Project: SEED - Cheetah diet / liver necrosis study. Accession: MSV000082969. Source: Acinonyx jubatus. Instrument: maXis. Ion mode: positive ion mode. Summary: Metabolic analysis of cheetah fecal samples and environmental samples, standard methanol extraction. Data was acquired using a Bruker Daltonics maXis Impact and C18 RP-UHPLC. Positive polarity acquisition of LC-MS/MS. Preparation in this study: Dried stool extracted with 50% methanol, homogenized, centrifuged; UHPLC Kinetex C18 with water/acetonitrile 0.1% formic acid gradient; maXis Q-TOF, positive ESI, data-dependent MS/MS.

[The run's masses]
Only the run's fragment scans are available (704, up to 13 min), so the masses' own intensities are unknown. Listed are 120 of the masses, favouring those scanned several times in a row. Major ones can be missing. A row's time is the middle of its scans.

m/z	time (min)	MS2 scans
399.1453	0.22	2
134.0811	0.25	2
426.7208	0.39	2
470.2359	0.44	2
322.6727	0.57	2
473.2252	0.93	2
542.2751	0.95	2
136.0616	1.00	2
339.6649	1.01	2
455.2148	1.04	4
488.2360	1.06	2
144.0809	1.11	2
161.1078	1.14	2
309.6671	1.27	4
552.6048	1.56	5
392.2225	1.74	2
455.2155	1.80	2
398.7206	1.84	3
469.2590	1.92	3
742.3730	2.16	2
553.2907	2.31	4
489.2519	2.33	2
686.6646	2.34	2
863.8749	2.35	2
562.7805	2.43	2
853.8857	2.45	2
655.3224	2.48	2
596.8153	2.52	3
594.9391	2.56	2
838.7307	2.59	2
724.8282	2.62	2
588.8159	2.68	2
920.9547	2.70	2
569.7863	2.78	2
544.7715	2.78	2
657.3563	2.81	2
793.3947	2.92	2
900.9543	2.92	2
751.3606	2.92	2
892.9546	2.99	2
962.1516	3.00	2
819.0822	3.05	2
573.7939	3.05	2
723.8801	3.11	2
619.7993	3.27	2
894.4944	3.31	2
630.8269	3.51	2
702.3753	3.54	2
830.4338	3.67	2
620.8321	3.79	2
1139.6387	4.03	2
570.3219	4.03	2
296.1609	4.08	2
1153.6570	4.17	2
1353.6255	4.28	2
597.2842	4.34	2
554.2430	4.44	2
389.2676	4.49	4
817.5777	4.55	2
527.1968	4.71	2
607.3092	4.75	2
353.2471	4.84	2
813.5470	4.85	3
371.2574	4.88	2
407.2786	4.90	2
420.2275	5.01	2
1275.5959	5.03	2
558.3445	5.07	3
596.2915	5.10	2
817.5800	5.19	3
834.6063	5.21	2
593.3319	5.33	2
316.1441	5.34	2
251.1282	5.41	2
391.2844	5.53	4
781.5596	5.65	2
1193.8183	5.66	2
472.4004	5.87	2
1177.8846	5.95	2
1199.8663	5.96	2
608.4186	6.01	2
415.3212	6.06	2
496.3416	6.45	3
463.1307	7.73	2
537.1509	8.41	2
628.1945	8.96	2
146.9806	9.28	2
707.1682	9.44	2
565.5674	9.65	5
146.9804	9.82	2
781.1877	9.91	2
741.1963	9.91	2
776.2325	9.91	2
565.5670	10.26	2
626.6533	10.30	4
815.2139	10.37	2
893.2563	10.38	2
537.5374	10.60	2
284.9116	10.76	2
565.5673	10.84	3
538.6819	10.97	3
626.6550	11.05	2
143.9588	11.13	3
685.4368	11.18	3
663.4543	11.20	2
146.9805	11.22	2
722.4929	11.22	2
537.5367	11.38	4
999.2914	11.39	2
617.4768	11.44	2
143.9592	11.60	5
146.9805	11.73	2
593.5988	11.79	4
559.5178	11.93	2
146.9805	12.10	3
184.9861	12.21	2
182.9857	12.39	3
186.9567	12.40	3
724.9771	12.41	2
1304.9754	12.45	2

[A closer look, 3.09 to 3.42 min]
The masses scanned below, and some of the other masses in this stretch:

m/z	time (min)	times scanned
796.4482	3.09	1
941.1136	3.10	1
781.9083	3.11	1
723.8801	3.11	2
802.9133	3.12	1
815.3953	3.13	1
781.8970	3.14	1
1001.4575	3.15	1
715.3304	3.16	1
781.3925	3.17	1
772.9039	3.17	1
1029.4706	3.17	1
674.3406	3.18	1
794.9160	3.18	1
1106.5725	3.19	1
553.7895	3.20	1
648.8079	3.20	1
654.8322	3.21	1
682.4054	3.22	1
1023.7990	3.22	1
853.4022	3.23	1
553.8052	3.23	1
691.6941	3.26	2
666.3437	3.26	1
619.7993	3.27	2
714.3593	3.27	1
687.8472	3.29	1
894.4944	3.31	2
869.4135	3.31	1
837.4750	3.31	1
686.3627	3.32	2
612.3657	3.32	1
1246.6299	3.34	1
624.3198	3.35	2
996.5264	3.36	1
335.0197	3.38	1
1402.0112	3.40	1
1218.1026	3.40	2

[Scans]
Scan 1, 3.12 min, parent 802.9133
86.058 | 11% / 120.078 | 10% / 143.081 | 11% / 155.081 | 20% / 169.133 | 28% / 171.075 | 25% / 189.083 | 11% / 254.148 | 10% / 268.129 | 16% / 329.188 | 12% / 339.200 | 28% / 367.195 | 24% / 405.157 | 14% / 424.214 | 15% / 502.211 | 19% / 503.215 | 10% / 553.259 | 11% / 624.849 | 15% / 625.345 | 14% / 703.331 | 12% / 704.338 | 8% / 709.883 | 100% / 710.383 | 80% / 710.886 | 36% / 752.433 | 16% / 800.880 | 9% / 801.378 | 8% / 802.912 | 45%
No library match. No confident formula. Low-mass fragments fit 86.058 C4H8NO+.

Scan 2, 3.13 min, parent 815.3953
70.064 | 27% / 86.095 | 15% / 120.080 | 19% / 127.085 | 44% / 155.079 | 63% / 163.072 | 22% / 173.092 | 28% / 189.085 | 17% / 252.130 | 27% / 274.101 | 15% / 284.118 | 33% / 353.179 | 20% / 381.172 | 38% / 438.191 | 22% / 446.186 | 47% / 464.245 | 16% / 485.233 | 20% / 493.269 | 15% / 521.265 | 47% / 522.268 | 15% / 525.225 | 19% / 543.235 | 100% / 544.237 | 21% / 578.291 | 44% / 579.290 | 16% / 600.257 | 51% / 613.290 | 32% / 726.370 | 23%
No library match. No confident formula. Low-mass fragments fit 86.095 C5H12N+, 70.064 C4H8N+.

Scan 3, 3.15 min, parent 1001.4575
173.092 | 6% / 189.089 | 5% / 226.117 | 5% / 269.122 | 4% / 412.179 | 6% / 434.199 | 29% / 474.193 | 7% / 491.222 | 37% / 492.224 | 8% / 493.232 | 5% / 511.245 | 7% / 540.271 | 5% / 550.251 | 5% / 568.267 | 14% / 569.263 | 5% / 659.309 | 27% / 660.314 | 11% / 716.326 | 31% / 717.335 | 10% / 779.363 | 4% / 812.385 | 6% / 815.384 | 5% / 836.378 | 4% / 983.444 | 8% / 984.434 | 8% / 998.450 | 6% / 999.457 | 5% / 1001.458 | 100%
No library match. No confident formula. Neutral losses: NH3 to 984.434, H2O to 983.444.

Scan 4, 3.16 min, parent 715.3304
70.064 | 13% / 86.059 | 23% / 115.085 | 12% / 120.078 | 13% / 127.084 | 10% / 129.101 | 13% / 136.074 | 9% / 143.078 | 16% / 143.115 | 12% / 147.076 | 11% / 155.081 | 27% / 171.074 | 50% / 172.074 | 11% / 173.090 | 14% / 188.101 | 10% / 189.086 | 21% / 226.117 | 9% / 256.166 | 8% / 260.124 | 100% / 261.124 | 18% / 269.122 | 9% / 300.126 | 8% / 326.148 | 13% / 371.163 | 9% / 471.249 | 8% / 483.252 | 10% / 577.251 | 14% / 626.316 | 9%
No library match. Candidate ion formulas, none certain: C40H43N8O5+ 0.35; C41H43N6O6+ 0.30. Low-mass fragments fit 115.085 C5H11N2O+, 86.059 C4H8NO+, 70.064 C4H8N+.

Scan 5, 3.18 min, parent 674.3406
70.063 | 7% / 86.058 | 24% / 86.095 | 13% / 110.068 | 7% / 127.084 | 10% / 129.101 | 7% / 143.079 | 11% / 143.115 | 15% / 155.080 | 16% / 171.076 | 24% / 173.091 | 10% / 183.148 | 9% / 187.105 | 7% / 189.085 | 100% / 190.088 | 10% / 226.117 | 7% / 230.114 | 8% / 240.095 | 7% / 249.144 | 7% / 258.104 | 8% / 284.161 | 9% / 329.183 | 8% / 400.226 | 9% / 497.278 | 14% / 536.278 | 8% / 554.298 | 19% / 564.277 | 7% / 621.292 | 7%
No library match. No confident formula. Low-mass fragments fit 86.095 C5H12N+, 86.058 C4H8NO+, 70.063 C4H8N+.

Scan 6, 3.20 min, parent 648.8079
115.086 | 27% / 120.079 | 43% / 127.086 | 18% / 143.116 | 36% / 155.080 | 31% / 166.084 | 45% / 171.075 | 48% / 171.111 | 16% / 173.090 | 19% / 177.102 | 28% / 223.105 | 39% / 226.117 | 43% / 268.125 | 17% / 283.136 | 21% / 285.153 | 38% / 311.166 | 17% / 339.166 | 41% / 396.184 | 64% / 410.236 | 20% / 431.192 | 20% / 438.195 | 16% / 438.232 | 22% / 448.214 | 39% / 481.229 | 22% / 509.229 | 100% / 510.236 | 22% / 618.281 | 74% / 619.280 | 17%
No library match. No confident formula. Low-mass fragments fit 115.086 C5H11N2O+.

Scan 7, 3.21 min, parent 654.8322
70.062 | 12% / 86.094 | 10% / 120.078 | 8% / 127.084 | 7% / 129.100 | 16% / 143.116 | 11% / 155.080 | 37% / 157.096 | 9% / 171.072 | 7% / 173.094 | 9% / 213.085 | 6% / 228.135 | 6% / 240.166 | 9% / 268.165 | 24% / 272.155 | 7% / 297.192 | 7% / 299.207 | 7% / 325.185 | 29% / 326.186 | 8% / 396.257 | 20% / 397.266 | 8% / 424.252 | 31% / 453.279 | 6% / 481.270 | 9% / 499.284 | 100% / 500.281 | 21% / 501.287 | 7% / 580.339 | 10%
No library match. No confident formula. Low-mass fragments fit 86.094 C5H12N+.

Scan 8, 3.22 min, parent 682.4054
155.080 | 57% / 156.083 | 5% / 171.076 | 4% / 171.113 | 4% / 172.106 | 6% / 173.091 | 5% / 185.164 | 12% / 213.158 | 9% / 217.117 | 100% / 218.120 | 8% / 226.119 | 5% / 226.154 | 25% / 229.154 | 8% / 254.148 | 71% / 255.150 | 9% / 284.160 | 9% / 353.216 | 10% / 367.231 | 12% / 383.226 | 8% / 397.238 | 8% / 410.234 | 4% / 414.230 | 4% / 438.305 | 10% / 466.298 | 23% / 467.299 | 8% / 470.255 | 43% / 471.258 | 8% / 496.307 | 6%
Ion formula probably C32H56N7O9+. Confidence 0.58.
Peak formulas, by exact mass: 155.080 C7H11N2O2+ | 173.091 C7H13N2O3+ | 185.164 C10H21N2O+ | 213.158 C11H21N2O2+ | 226.119 C10H16N3O3+ | 226.154 C11H20N3O2+ | 229.154 C11H21N2O3+

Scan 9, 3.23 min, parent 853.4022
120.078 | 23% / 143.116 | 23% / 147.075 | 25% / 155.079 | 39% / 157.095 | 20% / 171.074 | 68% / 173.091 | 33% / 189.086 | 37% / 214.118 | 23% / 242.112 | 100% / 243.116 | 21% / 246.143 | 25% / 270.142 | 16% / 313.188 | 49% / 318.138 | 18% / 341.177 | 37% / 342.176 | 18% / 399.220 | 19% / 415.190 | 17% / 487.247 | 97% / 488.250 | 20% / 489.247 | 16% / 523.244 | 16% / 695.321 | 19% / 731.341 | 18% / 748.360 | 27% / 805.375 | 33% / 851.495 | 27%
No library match. No confident formula.

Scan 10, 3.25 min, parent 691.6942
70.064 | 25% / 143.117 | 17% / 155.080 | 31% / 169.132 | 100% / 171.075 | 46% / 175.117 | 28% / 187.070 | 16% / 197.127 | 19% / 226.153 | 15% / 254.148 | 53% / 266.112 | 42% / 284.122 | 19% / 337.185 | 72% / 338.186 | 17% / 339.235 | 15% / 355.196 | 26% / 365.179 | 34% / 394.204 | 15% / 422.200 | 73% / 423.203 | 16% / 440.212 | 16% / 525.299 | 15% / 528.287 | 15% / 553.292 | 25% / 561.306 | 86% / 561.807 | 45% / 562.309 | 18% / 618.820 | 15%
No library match. No confident formula. Low-mass fragments fit 70.064 C4H8N+.

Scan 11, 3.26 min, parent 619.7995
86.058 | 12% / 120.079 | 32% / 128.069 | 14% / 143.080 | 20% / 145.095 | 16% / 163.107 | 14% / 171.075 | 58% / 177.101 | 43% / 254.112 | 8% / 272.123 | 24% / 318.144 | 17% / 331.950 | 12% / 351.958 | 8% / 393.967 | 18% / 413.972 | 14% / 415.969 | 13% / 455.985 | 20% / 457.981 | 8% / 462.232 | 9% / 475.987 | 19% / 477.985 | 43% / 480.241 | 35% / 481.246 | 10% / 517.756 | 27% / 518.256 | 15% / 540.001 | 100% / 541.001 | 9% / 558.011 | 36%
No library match. No confident formula. Low-mass fragments fit 145.095 C6H13N2O2+, 86.058 C4H8NO+.

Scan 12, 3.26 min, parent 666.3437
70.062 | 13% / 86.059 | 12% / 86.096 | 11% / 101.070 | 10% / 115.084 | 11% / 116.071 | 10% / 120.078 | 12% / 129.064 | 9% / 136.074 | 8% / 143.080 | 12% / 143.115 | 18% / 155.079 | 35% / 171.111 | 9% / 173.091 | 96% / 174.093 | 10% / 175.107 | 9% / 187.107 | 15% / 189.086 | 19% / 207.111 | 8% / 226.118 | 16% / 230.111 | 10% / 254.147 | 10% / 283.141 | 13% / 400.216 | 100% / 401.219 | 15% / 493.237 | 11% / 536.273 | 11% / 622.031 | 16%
Ion formula probably C30H48N7O10+. This scan alone may not settle the call. Confidence 0.60.
Peak formulas, by exact mass: 86.059 C4H8NO+ | 86.096 C5H12N+ | 101.070 C4H9N2O+ | 116.071 C5H10NO2+ | 129.064 C5H9N2O2+ | 143.080 C6H11N2O2+ | 171.111 C8H15N2O2+ | 173.091 C7H13N2O3+ | 175.107 C7H15N2O3+ | 187.107 C8H15N2O3+ | 207.111 C11H15N2O2+ | 226.118 C10H16N3O3+ | 536.273 C25H38N5O8+

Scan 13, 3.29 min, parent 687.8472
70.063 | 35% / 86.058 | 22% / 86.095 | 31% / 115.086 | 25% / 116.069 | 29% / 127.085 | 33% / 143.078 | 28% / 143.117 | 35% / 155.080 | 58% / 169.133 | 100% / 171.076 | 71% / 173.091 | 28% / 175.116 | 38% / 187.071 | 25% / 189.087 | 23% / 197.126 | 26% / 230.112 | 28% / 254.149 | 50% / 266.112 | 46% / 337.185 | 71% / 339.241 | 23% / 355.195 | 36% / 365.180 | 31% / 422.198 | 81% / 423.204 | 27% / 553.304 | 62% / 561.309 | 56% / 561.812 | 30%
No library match. No confident formula. Low-mass fragments fit 116.069 C5H10NO2+, 115.086 C5H11N2O+, 86.095 C5H12N+, 86.058 C4H8NO+, 70.063 C4H8N+.

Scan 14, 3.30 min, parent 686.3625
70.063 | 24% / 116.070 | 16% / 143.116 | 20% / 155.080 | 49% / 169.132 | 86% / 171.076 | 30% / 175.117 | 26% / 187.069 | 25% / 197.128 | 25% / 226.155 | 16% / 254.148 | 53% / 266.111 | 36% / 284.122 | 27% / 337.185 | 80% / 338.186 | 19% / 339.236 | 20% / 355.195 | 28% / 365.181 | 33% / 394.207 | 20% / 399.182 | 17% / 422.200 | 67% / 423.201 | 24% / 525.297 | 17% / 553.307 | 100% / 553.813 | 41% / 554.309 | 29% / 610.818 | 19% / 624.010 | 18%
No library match. No confident formula. Low-mass fragments fit 116.070 C5H10NO2+, 70.063 C4H8N+.

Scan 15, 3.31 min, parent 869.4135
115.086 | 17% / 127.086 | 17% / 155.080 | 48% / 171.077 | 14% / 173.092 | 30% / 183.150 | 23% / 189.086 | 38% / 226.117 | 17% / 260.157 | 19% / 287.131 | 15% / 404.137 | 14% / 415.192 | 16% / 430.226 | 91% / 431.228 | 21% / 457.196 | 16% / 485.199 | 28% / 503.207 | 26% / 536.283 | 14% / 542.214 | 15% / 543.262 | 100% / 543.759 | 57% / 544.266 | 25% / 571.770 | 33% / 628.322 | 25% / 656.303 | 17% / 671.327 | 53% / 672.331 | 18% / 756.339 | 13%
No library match. No confident formula. Low-mass fragments fit 115.086 C5H11N2O+.

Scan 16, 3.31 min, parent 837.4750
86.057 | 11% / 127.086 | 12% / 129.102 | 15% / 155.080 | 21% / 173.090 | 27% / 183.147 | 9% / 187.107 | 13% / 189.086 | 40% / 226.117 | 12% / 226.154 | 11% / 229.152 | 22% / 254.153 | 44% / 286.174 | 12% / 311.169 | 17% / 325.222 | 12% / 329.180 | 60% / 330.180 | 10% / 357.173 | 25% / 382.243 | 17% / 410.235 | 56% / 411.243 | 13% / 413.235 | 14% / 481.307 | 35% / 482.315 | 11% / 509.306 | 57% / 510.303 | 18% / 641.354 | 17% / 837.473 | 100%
Ion C38H65N10O11+, likely [M+H]+ of C38H64N10O11; structure open. Confidence 0.87. Likely class: Polypeptides.
Peak formulas, by exact mass: 127.086 C6H11N2O+ | 129.102 C6H13N2O+ | 155.080 C7H11N2O2+ | 187.107 C8H15N2O3+ | 837.473 precursor
Ranked candidates for C38H64N10O11 [M+H]+: CC(C)C(N)C(=O)N1CCCC1C(=O)NCC(=O)NC(C(=O)NCC(=O)NC(C(=O)N1CCCC1C(=O)NCC(=O)NC(C(=O)NCC(=O)O)C(C)C)C(C)C)C(C)C: 46% | something else: 54%

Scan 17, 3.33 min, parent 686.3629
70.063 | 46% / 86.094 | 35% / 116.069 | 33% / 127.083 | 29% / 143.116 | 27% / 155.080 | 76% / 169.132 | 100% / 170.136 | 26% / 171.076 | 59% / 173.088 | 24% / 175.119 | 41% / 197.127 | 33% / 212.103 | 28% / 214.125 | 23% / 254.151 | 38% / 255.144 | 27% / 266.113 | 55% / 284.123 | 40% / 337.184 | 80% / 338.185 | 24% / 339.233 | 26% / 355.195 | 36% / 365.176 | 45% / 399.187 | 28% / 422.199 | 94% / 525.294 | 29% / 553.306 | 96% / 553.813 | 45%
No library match. No confident formula. Low-mass fragments fit 116.069 C5H10NO2+, 86.094 C5H12N+, 70.063 C4H8N+.

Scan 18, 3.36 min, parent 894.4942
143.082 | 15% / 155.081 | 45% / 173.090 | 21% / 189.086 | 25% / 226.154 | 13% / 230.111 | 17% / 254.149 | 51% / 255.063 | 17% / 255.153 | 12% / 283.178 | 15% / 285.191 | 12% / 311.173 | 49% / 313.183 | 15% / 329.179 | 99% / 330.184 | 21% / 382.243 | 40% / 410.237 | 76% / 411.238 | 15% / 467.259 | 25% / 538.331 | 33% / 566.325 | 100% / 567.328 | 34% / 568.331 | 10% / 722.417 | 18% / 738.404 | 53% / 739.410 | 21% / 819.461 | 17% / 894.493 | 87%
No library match. No confident formula. Neutral losses: C2H5NO2 to 819.461.

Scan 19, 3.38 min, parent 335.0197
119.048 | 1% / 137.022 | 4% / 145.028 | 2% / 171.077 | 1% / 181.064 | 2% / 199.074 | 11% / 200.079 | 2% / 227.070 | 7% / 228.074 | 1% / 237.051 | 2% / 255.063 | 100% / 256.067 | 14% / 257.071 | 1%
Ion C15H11O7S+, likely [M+H]+ of C15H10O7S; structure open. Confidence 0.98. Likely class: Isoflavonoids.
Peak formulas, by exact mass: 199.074 C13H11O2+ | 227.070 C14H11O3+ | 255.063 C15H11O4+
Ranked candidates for C15H10O7S [M+H]+: [3-(4-hydroxyphenyl)-4-oxochromen-7-yl] hydrogen sulfate, O=c1c(-c2ccc(O)cc2)coc2cc(OS(=O)(=O)O)ccc12: 19% | Daidzein 4'-sulfate, O=c1c(-c2ccc(OS(=O)(=O)O)cc2)coc2cc(O)ccc12: 12% | something else: 69%

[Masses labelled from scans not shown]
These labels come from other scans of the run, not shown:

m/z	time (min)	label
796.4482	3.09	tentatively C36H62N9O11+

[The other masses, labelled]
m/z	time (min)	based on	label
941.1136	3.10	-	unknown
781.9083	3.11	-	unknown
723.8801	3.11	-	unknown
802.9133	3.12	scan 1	unknown
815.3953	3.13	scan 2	unknown
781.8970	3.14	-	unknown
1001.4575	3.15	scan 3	unknown
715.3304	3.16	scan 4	unknown
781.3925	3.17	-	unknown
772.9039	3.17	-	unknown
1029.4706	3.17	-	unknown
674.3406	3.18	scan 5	unknown
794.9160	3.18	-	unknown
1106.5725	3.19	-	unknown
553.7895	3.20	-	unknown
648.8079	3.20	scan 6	unknown
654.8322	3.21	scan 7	unknown
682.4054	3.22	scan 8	tentatively C32H56N7O9+
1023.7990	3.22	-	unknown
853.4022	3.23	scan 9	unknown
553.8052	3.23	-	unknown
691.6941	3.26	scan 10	unknown
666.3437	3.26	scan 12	tentatively C30H48N7O10+
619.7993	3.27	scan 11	unknown
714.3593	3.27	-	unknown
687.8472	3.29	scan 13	unknown
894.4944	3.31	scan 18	unknown
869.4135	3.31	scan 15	unknown
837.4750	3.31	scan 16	probably C38H64N10O11 [M+H]+
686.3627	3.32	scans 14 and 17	unknown
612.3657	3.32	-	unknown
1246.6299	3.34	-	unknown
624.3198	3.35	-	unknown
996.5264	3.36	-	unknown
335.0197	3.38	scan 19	probably C15H10O7S [M+H]+
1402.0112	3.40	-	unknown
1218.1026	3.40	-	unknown